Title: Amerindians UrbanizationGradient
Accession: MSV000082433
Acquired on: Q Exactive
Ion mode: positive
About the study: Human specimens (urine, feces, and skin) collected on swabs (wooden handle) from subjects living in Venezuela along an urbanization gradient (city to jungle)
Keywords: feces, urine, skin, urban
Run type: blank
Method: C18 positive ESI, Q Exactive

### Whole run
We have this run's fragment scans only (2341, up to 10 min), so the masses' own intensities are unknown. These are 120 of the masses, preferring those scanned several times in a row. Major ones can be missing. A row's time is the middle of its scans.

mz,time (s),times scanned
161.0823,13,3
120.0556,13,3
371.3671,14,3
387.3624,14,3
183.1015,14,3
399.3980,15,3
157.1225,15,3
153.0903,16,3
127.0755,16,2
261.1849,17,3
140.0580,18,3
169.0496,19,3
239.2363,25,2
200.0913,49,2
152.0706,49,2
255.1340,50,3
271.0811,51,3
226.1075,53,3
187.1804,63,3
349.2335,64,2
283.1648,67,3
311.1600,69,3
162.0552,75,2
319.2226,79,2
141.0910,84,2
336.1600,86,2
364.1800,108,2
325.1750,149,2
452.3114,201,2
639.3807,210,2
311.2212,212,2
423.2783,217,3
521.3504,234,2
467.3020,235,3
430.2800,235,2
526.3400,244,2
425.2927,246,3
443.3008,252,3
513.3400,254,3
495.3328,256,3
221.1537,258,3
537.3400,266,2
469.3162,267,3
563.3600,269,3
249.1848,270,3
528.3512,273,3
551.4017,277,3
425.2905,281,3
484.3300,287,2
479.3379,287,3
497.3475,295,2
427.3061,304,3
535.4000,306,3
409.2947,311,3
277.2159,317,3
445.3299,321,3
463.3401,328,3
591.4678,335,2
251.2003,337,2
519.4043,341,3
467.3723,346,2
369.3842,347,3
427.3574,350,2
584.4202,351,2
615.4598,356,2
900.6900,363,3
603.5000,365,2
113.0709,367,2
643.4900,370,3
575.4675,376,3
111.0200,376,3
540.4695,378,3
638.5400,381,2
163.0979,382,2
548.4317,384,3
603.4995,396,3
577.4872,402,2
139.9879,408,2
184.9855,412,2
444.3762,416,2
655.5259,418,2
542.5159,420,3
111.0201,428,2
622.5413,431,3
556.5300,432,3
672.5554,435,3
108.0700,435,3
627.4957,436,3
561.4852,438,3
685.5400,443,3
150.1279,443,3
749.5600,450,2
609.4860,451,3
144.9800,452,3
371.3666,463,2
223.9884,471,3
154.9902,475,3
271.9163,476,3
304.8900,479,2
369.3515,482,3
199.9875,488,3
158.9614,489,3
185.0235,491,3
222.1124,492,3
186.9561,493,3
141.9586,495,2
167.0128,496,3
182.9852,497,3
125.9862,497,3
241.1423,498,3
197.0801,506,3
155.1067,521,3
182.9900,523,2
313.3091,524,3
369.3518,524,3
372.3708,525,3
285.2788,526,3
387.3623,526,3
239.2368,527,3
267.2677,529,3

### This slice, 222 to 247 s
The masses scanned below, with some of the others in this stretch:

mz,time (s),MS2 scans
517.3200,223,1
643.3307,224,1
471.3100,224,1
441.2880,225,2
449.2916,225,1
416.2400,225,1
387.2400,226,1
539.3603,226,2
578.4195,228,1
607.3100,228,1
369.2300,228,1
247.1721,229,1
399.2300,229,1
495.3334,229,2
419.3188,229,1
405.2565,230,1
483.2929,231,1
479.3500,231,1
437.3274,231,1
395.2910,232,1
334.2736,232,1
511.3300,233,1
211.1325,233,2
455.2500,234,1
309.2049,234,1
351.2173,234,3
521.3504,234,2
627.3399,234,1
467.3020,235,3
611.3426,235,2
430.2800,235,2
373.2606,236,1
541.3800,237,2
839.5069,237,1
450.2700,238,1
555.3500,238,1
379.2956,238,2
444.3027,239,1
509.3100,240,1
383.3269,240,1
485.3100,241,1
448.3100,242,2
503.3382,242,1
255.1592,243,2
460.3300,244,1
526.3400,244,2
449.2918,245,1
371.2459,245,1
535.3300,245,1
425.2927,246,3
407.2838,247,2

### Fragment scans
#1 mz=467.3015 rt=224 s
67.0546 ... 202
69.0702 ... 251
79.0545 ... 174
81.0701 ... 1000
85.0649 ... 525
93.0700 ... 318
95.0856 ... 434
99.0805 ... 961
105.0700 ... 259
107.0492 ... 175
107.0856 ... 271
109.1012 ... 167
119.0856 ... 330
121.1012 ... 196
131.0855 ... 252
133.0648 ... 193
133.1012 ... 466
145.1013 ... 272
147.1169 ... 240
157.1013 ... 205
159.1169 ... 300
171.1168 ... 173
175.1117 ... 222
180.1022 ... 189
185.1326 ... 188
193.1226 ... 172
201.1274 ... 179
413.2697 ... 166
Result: Best ion formula, uncertain: C26H43O7+. (p = 0.81).
Annotated peaks:
- 413.2697: C26H37O4+ (loss of 3 H2O)
- 201.1274: C14H17O+
- 193.1226: C12H17O2+
- 185.1326: C14H17+
- 175.1117: C12H15O+
- 171.1168: C13H15+
- 159.1169: C12H15+
- 157.1013: C12H13+
- 145.1013: C11H13+
- 133.0648: C9H9O+
- 131.0855: C10H11+
- 119.0856: C9H11+
- 109.1012: C8H13+
- 107.0856: C8H11+
- 107.0492: C7H7O+
- 105.0700: C8H9+
- 99.0805: C6H11O+
- 95.0856: C7H11+
- 93.0700: C7H9+
- 85.0649: C5H9O+
- 81.0701: C6H9+
- 79.0545: C6H7+
- 69.0702: C5H9+
- 67.0546: C5H7+

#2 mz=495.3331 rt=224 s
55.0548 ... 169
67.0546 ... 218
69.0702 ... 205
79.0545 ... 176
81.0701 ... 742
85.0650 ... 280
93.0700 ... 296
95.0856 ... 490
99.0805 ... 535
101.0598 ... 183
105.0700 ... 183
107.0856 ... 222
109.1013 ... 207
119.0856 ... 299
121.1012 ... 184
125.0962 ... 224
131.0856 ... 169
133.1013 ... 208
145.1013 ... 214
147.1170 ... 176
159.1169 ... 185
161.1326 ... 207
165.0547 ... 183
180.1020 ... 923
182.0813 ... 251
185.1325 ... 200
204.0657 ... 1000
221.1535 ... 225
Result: The ion is C28H47O7+. (p = 0.99).
Annotated peaks:
- 221.1535: C14H21O2+
- 185.1325: C14H17+
- 165.0547: C9H9O3+
- 161.1326: C12H17+
- 159.1169: C12H15+
- 145.1013: C11H13+
- 131.0856: C10H11+
- 125.0962: C8H13O+
- 119.0856: C9H11+
- 109.1013: C8H13+
- 107.0856: C8H11+
- 105.0700: C8H9+
- 101.0598: C5H9O2+
- 99.0805: C6H11O+
- 95.0856: C7H11+
- 93.0700: C7H9+
- 85.0650: C5H9O+
- 81.0701: C6H9+
- 79.0545: C6H7+
- 69.0702: C5H9+
- 67.0546: C5H7+
- 55.0548: C4H7+
Ranked candidates for C28H46O7 [M+H]+:
- Pladienolide A, CCC(O)C(C)C1OC1CC(C)C=CC=C(C)C1OC(=O)CC(O)CCC(C)(O)C(O)C=CC1C 0.10
- CCC(O)C(C)C1OC1CC(C)C=CC=CC1OC(=O)C(C)C(O)CCC(C)(O)C(O)C=CC1C 0.07
- CCC(O)C(C)C1OC1CC(C)(O)C=CC=C(C)C1OC(=O)CC(O)CCC(C)(O)CC=CC1C 0.04
- CCC(O)C(C)C1OC1CC(C)C=CC=C(C)C1OC(=O)CC(O)CCC(C)(O)CCC(=O)C1C 0.03
- something else 0.76

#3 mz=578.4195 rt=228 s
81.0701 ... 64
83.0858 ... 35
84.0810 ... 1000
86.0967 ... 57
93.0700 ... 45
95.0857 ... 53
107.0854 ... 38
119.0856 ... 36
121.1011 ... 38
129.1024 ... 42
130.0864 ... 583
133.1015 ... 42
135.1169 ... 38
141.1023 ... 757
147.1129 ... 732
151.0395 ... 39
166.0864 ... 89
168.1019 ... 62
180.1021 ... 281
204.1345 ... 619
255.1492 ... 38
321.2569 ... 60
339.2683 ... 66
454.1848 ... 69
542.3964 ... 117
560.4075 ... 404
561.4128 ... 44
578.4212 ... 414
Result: C32H56N3O6+; most likely C32H55N3O6 as [M+H]+. No structure assigned. (p = 0.96). Class: Steroids and steroid derivatives.
Annotated peaks:
- 578.4212: C32H56N3O6+ (precursor)
- 560.4075: C32H54N3O5+ (loss of H2O)
- 542.3964: C32H52N3O4+ (loss of 2 H2O)
- 339.2683: C24H35O+
- 204.1345: C8H18N3O3+
- 180.1021: C10H14NO2+
- 168.1019: C9H14NO2+
- 166.0864: C9H12NO2+
- 141.1023: C7H13N2O+
- 130.0864: C6H12NO2+
- 129.1024: C6H13N2O+
- 95.0857: C7H11+
- 93.0700: C7H9+
- 86.0967: C5H12N+
- 84.0810: C5H10N+
- 81.0701: C6H9+
Ranked candidates for C32H55N3O6 [M+H]+:
- CC(CCC(=O)NCC(=O)O)C1CCC2C3C(O)CC4CC(NC(CCCCN)C(=O)O)CCC4(C)C3CCC12C 0.10
- CC(CCC(=O)NCC(=O)O)C1CCC2C3C(O)CC4CC(NCCCCC(N)C(=O)O)CCC4(C)C3CCC12C 0.06
- CC(CCC(=O)NCC(=O)NC(CCCCN)C(=O)O)C1CCC2C3CC(O)C4CC(O)CCC4(C)C3CCC12C (in silico) 0.03
- something else 0.81

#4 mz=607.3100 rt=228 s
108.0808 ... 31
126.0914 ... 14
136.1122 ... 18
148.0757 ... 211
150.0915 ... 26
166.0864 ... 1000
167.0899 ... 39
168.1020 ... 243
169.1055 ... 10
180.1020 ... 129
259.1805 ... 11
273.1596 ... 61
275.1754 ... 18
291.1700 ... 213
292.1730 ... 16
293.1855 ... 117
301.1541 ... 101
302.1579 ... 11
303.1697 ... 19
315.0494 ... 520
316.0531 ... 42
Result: Best ion formula, uncertain: C33H43N4O7+. (p = 0.83). Class: Tetrapyrroles and derivatives.
Annotated peaks:
- 315.0494: C16H11O7+
- 301.1541: C17H21N2O3+
- 293.1855: C16H25N2O3+
- 291.1700: C16H23N2O3+
- 273.1596: C16H21N2O2+
- 180.1020: C10H14NO2+
- 168.1020: C9H14NO2+
- 166.0864: C9H12NO2+
- 148.0757: C9H10NO+

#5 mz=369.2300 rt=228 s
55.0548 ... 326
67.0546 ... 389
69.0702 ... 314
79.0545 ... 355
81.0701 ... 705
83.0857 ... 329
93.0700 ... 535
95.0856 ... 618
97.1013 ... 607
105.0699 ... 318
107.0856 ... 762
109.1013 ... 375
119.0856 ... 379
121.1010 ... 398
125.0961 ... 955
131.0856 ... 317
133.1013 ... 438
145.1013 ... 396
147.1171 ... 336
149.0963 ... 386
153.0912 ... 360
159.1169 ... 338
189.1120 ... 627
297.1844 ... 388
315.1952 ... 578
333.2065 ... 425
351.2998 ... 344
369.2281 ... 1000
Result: Best ion formula, uncertain: C20H33O6+. (p = 0.75).
Annotated peaks:
- 369.2281: C20H33O6+ (precursor)
- 333.2065: C20H29O4+ (loss of 2 H2O)
- 315.1952: C20H27O3+ (loss of 3 H2O)
- 297.1844: C20H25O2+
- 189.1120: C9H17O4+
- 159.1169: C12H15+
- 153.0912: C9H13O2+
- 149.0963: C10H13O+
- 145.1013: C11H13+
- 131.0856: C10H11+
- 125.0961: C8H13O+
- 119.0856: C9H11+
- 109.1013: C8H13+
- 107.0856: C8H11+
- 105.0699: C8H9+
- 97.1013: C7H13+
- 95.0856: C7H11+
- 93.0700: C7H9+
- 83.0857: C6H11+
- 81.0701: C6H9+
- 79.0545: C6H7+
- 69.0702: C5H9+
- 67.0546: C5H7+
- 55.0548: C4H7+

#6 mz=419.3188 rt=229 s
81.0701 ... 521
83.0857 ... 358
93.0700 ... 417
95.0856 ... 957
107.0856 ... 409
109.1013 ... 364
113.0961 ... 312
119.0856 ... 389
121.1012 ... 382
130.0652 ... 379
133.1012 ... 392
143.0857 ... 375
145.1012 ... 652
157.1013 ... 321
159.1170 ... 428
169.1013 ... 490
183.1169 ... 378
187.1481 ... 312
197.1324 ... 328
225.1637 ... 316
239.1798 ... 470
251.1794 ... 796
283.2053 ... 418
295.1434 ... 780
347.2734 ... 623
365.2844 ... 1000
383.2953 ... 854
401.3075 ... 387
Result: The ion is C26H43O4+. (p = 0.98). Class: Steroids and steroid derivatives.
Annotated peaks:
- 401.3075: C26H41O3+ (loss of H2O)
- 383.2953: C26H39O2+ (loss of 2 H2O)
- 365.2844: C26H37O+ (loss of 3 H2O)
- 347.2734: C26H35+
- 225.1637: C17H21+
- 197.1324: C15H17+
- 187.1481: C14H19+
- 183.1169: C14H15+
- 169.1013: C13H13+
- 159.1170: C12H15+
- 157.1013: C12H13+
- 145.1012: C11H13+
- 143.0857: C11H11+
- 119.0856: C9H11+
- 113.0961: C7H13O+
- 109.1013: C8H13+
- 107.0856: C8H11+
- 95.0856: C7H11+
- 93.0700: C7H9+
- 83.0857: C6H11+
- 81.0701: C6H9+

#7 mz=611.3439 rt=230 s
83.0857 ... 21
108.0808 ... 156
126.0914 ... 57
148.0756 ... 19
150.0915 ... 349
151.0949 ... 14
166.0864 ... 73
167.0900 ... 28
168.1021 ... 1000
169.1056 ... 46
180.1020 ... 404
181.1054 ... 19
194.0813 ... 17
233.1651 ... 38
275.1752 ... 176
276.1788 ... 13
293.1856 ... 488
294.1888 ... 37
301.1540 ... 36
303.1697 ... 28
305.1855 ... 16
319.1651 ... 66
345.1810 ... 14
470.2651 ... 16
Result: Best ion formula, uncertain: C33H47N4O7+. (p = 0.85). Class: Tetrapyrroles and derivatives.
Annotated peaks:
- 319.1651: C17H23N2O4+
- 293.1856: C16H25N2O3+
- 275.1752: C16H23N2O2+
- 180.1020: C10H14NO2+
- 168.1021: C9H14NO2+
- 166.0864: C9H12NO2+
- 150.0915: C9H12NO+
- 126.0914: C7H12NO+
- 108.0808: C7H10N+

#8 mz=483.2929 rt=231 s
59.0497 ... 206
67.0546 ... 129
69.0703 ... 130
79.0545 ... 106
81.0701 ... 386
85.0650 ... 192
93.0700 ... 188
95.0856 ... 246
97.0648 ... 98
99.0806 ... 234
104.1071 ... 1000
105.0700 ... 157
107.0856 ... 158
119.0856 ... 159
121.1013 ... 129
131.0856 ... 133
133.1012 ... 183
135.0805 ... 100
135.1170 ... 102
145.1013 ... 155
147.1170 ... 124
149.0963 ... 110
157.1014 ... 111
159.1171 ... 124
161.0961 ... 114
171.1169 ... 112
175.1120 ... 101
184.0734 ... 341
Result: Small ions: 171.1169 C13H15+, 159.1171 C12H15+, 157.1014 C12H13+, 145.1013 C11H13+, 131.0856 C10H11+, 119.0856 C9H11+, 107.0856 C8H11+, 105.0700 C8H9+, 104.1071 C5H14NO+, 95.0856 C7H11+, 93.0700 C7H9+, 81.0701 C6H9+, 79.0545 C6H7+, 69.0703 C5H9+, 67.0546 C5H7+, 59.0497 C3H7O+. Commonly read as 104.1071 (choline), though other structures fit. Formula: undetermined. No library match.

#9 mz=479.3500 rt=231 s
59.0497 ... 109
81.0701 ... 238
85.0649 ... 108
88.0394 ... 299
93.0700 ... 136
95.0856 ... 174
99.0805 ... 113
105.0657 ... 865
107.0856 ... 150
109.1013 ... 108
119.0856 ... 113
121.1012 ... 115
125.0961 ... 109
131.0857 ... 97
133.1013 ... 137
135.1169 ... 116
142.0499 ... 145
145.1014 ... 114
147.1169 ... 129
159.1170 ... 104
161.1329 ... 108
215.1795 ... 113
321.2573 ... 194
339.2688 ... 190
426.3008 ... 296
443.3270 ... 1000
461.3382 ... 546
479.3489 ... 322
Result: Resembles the [M+H]+ spectrum of Asn-UDCA (CC(CCC(=O)NC(CC(N)=O)C(=O)O)C1CCC2C3C(O)CC4CC(O)CCC4(C)C3CCC12C, m/z 507.3429); the precursor differs by -CO. Formula C27H46N2O5, [M+H]+. The formula is firmer than the structure.
Annotated peaks:
- 479.3489: C27H47N2O5+ (precursor)
- 461.3382: C27H45N2O4+ (loss of H2O)
- 443.3270: C27H43N2O3+ (loss of 2 H2O)
- 426.3008: C27H40NO3+ (loss of 2 H2O + NH3)
- 339.2688: C24H35O+
- 321.2573: C24H33+
- 215.1795: C16H23+
- 161.1329: C12H17+
- 159.1170: C12H15+
- 145.1014: C11H13+
- 125.0961: C8H13O+
- 119.0856: C9H11+
- 109.1013: C8H13+
- 107.0856: C8H11+
- 105.0657: C3H9N2O2+
- 95.0856: C7H11+
- 93.0700: C7H9+
- 88.0394: C3H6NO2+
- 85.0649: C5H9O+
- 81.0701: C6H9+

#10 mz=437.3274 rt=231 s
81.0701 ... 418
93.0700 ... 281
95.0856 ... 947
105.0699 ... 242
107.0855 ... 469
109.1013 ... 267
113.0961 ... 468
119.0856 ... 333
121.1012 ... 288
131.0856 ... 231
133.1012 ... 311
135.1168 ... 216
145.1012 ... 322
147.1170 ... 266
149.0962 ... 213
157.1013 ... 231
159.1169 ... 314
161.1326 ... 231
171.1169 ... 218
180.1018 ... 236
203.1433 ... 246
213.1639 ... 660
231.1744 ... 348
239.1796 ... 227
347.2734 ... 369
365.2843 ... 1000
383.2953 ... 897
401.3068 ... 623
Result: C26H45O5+; most likely C26H44O5 as [M+H]+. No structure assigned. (p = 0.77). Class: Steroids and steroid derivatives.
Annotated peaks:
- 401.3068: C26H41O3+ (loss of 2 H2O)
- 383.2953: C26H39O2+ (loss of 3 H2O)
- 365.2843: C26H37O+
- 347.2734: C26H35+
- 239.1796: C18H23+
- 231.1744: C16H23O+
- 213.1639: C16H21+
- 203.1433: C14H19O+
- 171.1169: C13H15+
- 161.1326: C12H17+
- 159.1169: C12H15+
- 157.1013: C12H13+
- 149.0962: C10H13O+
- 145.1012: C11H13+
- 131.0856: C10H11+
- 119.0856: C9H11+
- 113.0961: C7H13O+
- 109.1013: C8H13+
- 107.0855: C8H11+
- 105.0699: C8H9+
- 95.0856: C7H11+
- 93.0700: C7H9+
- 81.0701: C6H9+

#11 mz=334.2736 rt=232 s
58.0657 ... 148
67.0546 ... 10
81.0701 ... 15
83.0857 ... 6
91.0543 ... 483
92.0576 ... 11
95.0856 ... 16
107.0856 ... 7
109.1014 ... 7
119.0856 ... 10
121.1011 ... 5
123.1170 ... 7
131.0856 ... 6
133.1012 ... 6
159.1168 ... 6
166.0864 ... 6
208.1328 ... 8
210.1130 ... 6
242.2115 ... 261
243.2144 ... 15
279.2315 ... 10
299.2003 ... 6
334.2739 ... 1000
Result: C21H36NO2+; most likely C21H36NO2 as [M]+. No structure assigned. (p = 0.98). Class: Benzene and substituted derivatives.
Annotated peaks:
- 334.2739: C21H36NO2+ (precursor)
- 242.2115: C14H28NO2+ (loss of C7H8)
- 91.0543: C7H7+
- 58.0657: C3H8N+
Ranked candidates for C21H36NO2 [M]+:
- C[N+](C)(CCCCCCCCCCCC(=O)O)Cc1ccccc1 (in silico) 0.20
- something else 0.80

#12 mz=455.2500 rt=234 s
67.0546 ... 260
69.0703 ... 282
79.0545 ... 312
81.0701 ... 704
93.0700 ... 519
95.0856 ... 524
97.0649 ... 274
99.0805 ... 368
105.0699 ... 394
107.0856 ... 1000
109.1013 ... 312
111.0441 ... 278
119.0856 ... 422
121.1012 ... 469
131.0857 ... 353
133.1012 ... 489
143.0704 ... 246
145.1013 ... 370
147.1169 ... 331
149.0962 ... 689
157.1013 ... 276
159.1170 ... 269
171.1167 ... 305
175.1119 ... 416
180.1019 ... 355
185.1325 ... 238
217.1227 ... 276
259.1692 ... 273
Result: Small ions: 171.1167 C13H15+, 159.1170 C12H15+, 157.1013 C12H13+, 145.1013 C11H13+, 131.0857 C10H11+, 119.0856 C9H11+, 109.1013 C8H13+, 107.0856 C8H11+, 105.0699 C8H9+, 95.0856 C7H11+, 93.0700 C7H9+, 81.0701 C6H9+, 79.0545 C6H7+, 69.0703 C5H9+, 67.0546 C5H7+. Candidate ion formulas, none certain: C20H39O11+ 0.20; C21H35N4O7+ 0.09. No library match.

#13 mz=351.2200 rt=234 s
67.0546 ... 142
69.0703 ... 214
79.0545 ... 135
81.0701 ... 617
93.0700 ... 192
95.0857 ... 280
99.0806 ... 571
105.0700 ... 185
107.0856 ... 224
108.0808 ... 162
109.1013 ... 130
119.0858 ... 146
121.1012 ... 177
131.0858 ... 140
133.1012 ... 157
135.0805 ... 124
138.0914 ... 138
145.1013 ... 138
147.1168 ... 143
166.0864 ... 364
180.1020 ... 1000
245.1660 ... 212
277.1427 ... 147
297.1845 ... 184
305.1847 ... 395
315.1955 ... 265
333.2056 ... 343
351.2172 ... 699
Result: Small ions: 145.1013 C11H13+, 131.0858 C10H11+, 119.0858 C9H11+, 109.1013 C8H13+, 108.0808 C7H10N+, 107.0856 C8H11+, 105.0700 C8H9+, 95.0857 C7H11+, 93.0700 C7H9+, 81.0701 C6H9+, 79.0545 C6H7+, 69.0703 C5H9+, 67.0546 C5H7+. Candidate ion formulas, none certain: C20H32ClN2O+ 0.14. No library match.

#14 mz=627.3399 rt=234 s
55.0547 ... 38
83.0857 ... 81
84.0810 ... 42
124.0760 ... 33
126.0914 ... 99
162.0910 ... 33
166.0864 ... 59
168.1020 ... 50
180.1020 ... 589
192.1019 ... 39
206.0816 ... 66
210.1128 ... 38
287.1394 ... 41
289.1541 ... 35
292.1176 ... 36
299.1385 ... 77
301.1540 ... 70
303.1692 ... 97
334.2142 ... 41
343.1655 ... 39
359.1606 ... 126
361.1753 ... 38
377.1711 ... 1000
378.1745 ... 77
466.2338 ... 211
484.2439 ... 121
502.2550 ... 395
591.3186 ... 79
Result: C33H47N4O8+; most likely C33H46N4O8 as [M+H]+. No structure assigned. (p = 0.91). Class: Tetrapyrroles and derivatives.
Annotated peaks:
- 591.3186: C33H43N4O6+ (loss of 2 H2O)
- 502.2550: C26H36N3O7+
- 484.2439: C26H34N3O6+
- 466.2338: C26H32N3O5+
- 377.1711: C19H25N2O6+
- 359.1606: C19H23N2O5+
- 303.1692: C17H23N2O3+
- 301.1540: C17H21N2O3+
- 299.1385: C17H19N2O3+
- 287.1394: C16H19N2O3+
- 206.0816: C11H12NO3+
- 180.1020: C10H14NO2+
- 168.1020: C9H14NO2+
- 166.0864: C9H12NO2+
- 126.0914: C7H12NO+
- 84.0810: C5H10N+
- 83.0857: C6H11+

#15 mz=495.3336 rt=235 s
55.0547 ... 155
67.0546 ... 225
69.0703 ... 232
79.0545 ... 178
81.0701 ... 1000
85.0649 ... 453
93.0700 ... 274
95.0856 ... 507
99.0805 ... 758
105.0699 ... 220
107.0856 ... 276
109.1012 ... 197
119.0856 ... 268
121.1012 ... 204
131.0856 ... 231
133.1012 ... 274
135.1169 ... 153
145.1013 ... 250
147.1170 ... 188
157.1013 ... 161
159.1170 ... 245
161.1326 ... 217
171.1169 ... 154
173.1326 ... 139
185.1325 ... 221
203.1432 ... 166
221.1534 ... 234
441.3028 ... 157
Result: The ion is C28H47O7+. (p = 0.99).
Annotated peaks:
- 441.3028: C28H41O4+ (loss of 3 H2O)
- 221.1534: C14H21O2+
- 203.1432: C14H19O+
- 185.1325: C14H17+
- 173.1326: C13H17+
- 171.1169: C13H15+
- 161.1326: C12H17+
- 159.1170: C12H15+
- 157.1013: C12H13+
- 145.1013: C11H13+
- 131.0856: C10H11+
- 119.0856: C9H11+
- 109.1012: C8H13+
- 107.0856: C8H11+
- 105.0699: C8H9+
- 99.0805: C6H11O+
- 95.0856: C7H11+
- 93.0700: C7H9+
- 85.0649: C5H9O+
- 81.0701: C6H9+
- 79.0545: C6H7+
- 69.0703: C5H9+
- 67.0546: C5H7+
- 55.0547: C4H7+
Ranked candidates for C28H46O7 [M+H]+:
- Pladienolide A, CCC(O)C(C)C1OC1CC(C)C=CC=C(C)C1OC(=O)CC(O)CCC(C)(O)C(O)C=CC1C 0.10
- CCC(O)C(C)C1OC1CC(C)C=CC=CC1OC(=O)C(C)C(O)CCC(C)(O)C(O)C=CC1C 0.07
- CCC(O)C(C)C1OC1CC(C)(O)C=CC=C(C)C1OC(=O)CC(O)CCC(C)(O)CC=CC1C 0.04
- CCC(O)C(C)C1OC1CC(C)C=CC=C(C)C1OC(=O)CC(O)CCC(C)(O)CCC(=O)C1C 0.03
- something else 0.76

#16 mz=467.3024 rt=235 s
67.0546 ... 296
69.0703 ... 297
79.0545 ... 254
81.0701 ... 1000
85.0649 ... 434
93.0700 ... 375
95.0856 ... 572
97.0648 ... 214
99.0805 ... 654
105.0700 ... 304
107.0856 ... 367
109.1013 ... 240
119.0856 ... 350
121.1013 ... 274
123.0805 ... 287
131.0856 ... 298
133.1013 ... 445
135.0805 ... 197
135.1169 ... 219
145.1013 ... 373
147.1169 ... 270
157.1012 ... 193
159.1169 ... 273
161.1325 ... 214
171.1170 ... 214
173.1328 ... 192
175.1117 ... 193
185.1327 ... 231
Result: Best ion formula, uncertain: C26H43O7+. (p = 0.81).
Annotated peaks:
- 185.1327: C14H17+
- 175.1117: C12H15O+
- 173.1328: C13H17+
- 171.1170: C13H15+
- 161.1325: C12H17+
- 159.1169: C12H15+
- 157.1012: C12H13+
- 145.1013: C11H13+
- 135.0805: C9H11O+
- 131.0856: C10H11+
- 123.0805: C8H11O+
- 119.0856: C9H11+
- 109.1013: C8H13+
- 107.0856: C8H11+
- 105.0700: C8H9+
- 99.0805: C6H11O+
- 97.0648: C6H9O+
- 95.0856: C7H11+
- 93.0700: C7H9+
- 85.0649: C5H9O+
- 81.0701: C6H9+
- 79.0545: C6H7+
- 69.0703: C5H9+
- 67.0546: C5H7+

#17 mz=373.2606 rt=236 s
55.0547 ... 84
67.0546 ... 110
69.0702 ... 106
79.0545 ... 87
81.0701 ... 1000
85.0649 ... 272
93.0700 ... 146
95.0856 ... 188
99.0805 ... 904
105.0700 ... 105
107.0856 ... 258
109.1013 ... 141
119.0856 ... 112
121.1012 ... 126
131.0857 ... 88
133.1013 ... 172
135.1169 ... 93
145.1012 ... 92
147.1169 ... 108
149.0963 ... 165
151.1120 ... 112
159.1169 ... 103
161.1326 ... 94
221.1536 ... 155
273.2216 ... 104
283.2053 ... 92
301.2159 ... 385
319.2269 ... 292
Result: C20H37O6+; most likely C20H36O6 as [M+H]+. No structure assigned. (p = 0.92).
Annotated peaks:
- 319.2269: C20H31O3+ (loss of 3 H2O)
- 301.2159: C20H29O2+
- 283.2053: C20H27O+
- 273.2216: C19H29O+
- 161.1326: C12H17+
- 159.1169: C12H15+
- 151.1120: C10H15O+
- 149.0963: C10H13O+
- 145.1012: C11H13+
- 131.0857: C10H11+
- 119.0856: C9H11+
- 109.1013: C8H13+
- 107.0856: C8H11+
- 105.0700: C8H9+
- 99.0805: C6H11O+
- 95.0856: C7H11+
- 93.0700: C7H9+
- 85.0649: C5H9O+
- 81.0701: C6H9+
- 79.0545: C6H7+
- 69.0702: C5H9+
- 67.0546: C5H7+
- 55.0547: C4H7+

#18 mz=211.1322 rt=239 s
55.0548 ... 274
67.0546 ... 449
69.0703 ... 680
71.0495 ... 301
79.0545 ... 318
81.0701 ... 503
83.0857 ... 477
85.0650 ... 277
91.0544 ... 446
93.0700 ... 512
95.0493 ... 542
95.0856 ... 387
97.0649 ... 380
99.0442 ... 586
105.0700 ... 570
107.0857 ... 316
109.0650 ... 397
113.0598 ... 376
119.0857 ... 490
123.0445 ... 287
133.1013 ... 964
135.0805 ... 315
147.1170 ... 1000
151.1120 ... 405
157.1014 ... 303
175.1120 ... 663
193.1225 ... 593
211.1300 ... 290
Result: C12H19O3+; most likely C12H18O3 as [M+H]+. No structure assigned. (p = 0.83).
Annotated peaks:
- 193.1225: C12H17O2+ (loss of H2O)
- 175.1120: C12H15O+ (loss of 2 H2O)
- 157.1014: C12H13+ (loss of 3 H2O)
- 151.1120: C10H15O+ (loss of C2H4O2)
- 135.0805: C9H11O+ (loss of C3H8O2)
- 123.0445: C7H7O2+ (loss of C5H12O)
- 119.0857: C9H11+ (loss of C3H8O3)
- 113.0598: C6H9O2+ (loss of C6H10O)
- 109.0650: C7H9O+
- 107.0857: C8H11+
- 105.0700: C8H9+
- 99.0442: C5H7O2+
- 97.0649: C6H9O+
- 95.0856: C7H11+
- 95.0493: C6H7O+
- 93.0700: C7H9+
- 91.0544: C7H7+
- 85.0650: C5H9O+
- 83.0857: C6H11+
- 81.0701: C6H9+
- 79.0545: C6H7+
- 71.0495: C4H7O+
- 69.0703: C5H9+
- 67.0546: C5H7+
- 55.0548: C4H7+
Ranked candidates for C12H18O3 [M+H]+:
- Jasmonic acid, CCC=CCC1C(=O)CCC1CC(=O)O 0.25
- Botryosphaerinone, CCC=CCC1CC(=O)CC1CC(=O)O 0.03
- 2-[2-(3-methylbut-2-enyl)-3-oxocyclopentyl]acetic acid, CC(C)=CCC1C(=O)CCC1CC(=O)O 0.03
- something else 0.69

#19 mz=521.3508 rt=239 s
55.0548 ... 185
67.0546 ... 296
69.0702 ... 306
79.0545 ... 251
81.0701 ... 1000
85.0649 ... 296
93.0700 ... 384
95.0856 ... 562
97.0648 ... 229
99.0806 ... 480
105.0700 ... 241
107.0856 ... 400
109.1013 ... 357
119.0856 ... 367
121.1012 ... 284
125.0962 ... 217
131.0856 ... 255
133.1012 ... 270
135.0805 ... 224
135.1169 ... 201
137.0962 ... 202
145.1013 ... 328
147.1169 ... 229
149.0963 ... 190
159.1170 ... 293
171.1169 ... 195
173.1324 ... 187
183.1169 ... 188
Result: Best ion formula, uncertain: C30H49O7+. This ion alone may not settle the call. (p = 0.86).
Annotated peaks:
- 183.1169: C14H15+
- 173.1324: C13H17+
- 171.1169: C13H15+
- 159.1170: C12H15+
- 149.0963: C10H13O+
- 145.1013: C11H13+
- 137.0962: C9H13O+
- 135.0805: C9H11O+
- 131.0856: C10H11+
- 125.0962: C8H13O+
- 119.0856: C9H11+
- 109.1013: C8H13+
- 107.0856: C8H11+
- 105.0700: C8H9+
- 99.0806: C6H11O+
- 97.0648: C6H9O+
- 95.0856: C7H11+
- 93.0700: C7H9+
- 85.0649: C5H9O+
- 81.0701: C6H9+
- 79.0545: C6H7+
- 69.0702: C5H9+
- 67.0546: C5H7+
- 55.0548: C4H7+

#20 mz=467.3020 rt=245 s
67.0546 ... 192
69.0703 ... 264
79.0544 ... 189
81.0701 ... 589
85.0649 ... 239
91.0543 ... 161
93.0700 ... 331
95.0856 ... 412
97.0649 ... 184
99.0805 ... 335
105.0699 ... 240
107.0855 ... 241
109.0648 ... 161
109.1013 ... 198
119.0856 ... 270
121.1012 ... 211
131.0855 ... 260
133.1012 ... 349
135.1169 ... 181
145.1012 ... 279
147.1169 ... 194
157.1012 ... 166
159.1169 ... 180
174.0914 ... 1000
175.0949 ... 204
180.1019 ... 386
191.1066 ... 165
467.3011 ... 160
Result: Best ion formula, uncertain: C26H43O7+. (p = 0.81).
Annotated peaks:
- 467.3011: C26H43O7+ (precursor)
- 191.1066: C12H15O2+
- 159.1169: C12H15+
- 157.1012: C12H13+
- 145.1012: C11H13+
- 131.0855: C10H11+
- 119.0856: C9H11+
- 109.1013: C8H13+
- 109.0648: C7H9O+
- 107.0855: C8H11+
- 105.0699: C8H9+
- 99.0805: C6H11O+
- 97.0649: C6H9O+
- 95.0856: C7H11+
- 93.0700: C7H9+
- 91.0543: C7H7+
- 85.0649: C5H9O+
- 81.0701: C6H9+
- 79.0544: C6H7+
- 69.0703: C5H9+
- 67.0546: C5H7+

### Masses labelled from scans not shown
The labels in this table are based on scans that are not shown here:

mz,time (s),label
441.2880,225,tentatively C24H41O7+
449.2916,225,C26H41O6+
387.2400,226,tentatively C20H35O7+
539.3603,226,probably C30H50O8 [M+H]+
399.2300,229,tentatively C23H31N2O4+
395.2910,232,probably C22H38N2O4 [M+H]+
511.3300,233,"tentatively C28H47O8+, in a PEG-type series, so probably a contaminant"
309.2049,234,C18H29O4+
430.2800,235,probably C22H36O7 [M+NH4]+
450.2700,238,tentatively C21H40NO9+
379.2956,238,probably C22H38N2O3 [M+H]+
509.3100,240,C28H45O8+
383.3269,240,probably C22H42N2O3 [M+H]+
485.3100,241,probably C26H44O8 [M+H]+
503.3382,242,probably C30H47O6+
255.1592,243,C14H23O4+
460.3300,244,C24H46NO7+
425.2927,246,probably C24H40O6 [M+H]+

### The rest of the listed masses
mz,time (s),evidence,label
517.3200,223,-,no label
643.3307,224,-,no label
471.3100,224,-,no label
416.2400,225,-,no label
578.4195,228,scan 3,probably C32H55N3O6 [M+H]+
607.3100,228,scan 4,tentatively C33H43N4O7+
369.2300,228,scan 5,tentatively C20H33O6+
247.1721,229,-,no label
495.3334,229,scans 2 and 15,C28H47O7+
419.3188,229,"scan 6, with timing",probably [M+H-H2O]+ of the molecule that gives 437.3274 (C26H44O5)
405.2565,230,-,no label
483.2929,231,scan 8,no label
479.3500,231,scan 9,probably C27H46N2O5 [M+H]+
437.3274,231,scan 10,probably C26H44O5 [M+H]+
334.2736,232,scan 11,probably C21H36NO2 [M]+
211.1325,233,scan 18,probably C12H18O3 [M+H]+
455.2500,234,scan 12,no label
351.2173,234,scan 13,no label
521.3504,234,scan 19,tentatively C30H49O7+
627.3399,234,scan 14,probably C33H46N4O8 [M+H]+
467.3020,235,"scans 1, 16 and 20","tentatively C26H43O7+, in a PEG-type series, so probably a contaminant"
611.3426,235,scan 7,tentatively C33H47N4O7+
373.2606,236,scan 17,probably C20H36O6 [M+H]+
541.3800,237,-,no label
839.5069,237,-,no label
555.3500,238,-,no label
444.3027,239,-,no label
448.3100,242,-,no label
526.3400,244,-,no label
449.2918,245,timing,probably [M+H-2H2O]+ of the molecule that gives 485.3100 (C26H44O8)
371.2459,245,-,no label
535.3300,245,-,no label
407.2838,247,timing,probably [M+H-H2O]+ of the molecule that gives 425.2927 (C24H40O6)

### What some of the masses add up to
- At 231 s, 2 masses probably come from one molecule, C26H44O5: 437.3274 [M+H]+ and 419.3188 [M+H-H2O]+.
- At 241 s, 2 masses probably come from one molecule, C26H44O8: 485.3100 [M+H]+ and 449.2918 [M+H-2H2O]+.
- At 246 s, 2 masses probably come from one molecule, C24H40O6: 425.2927 [M+H]+ and 407.2838 [M+H-H2O]+.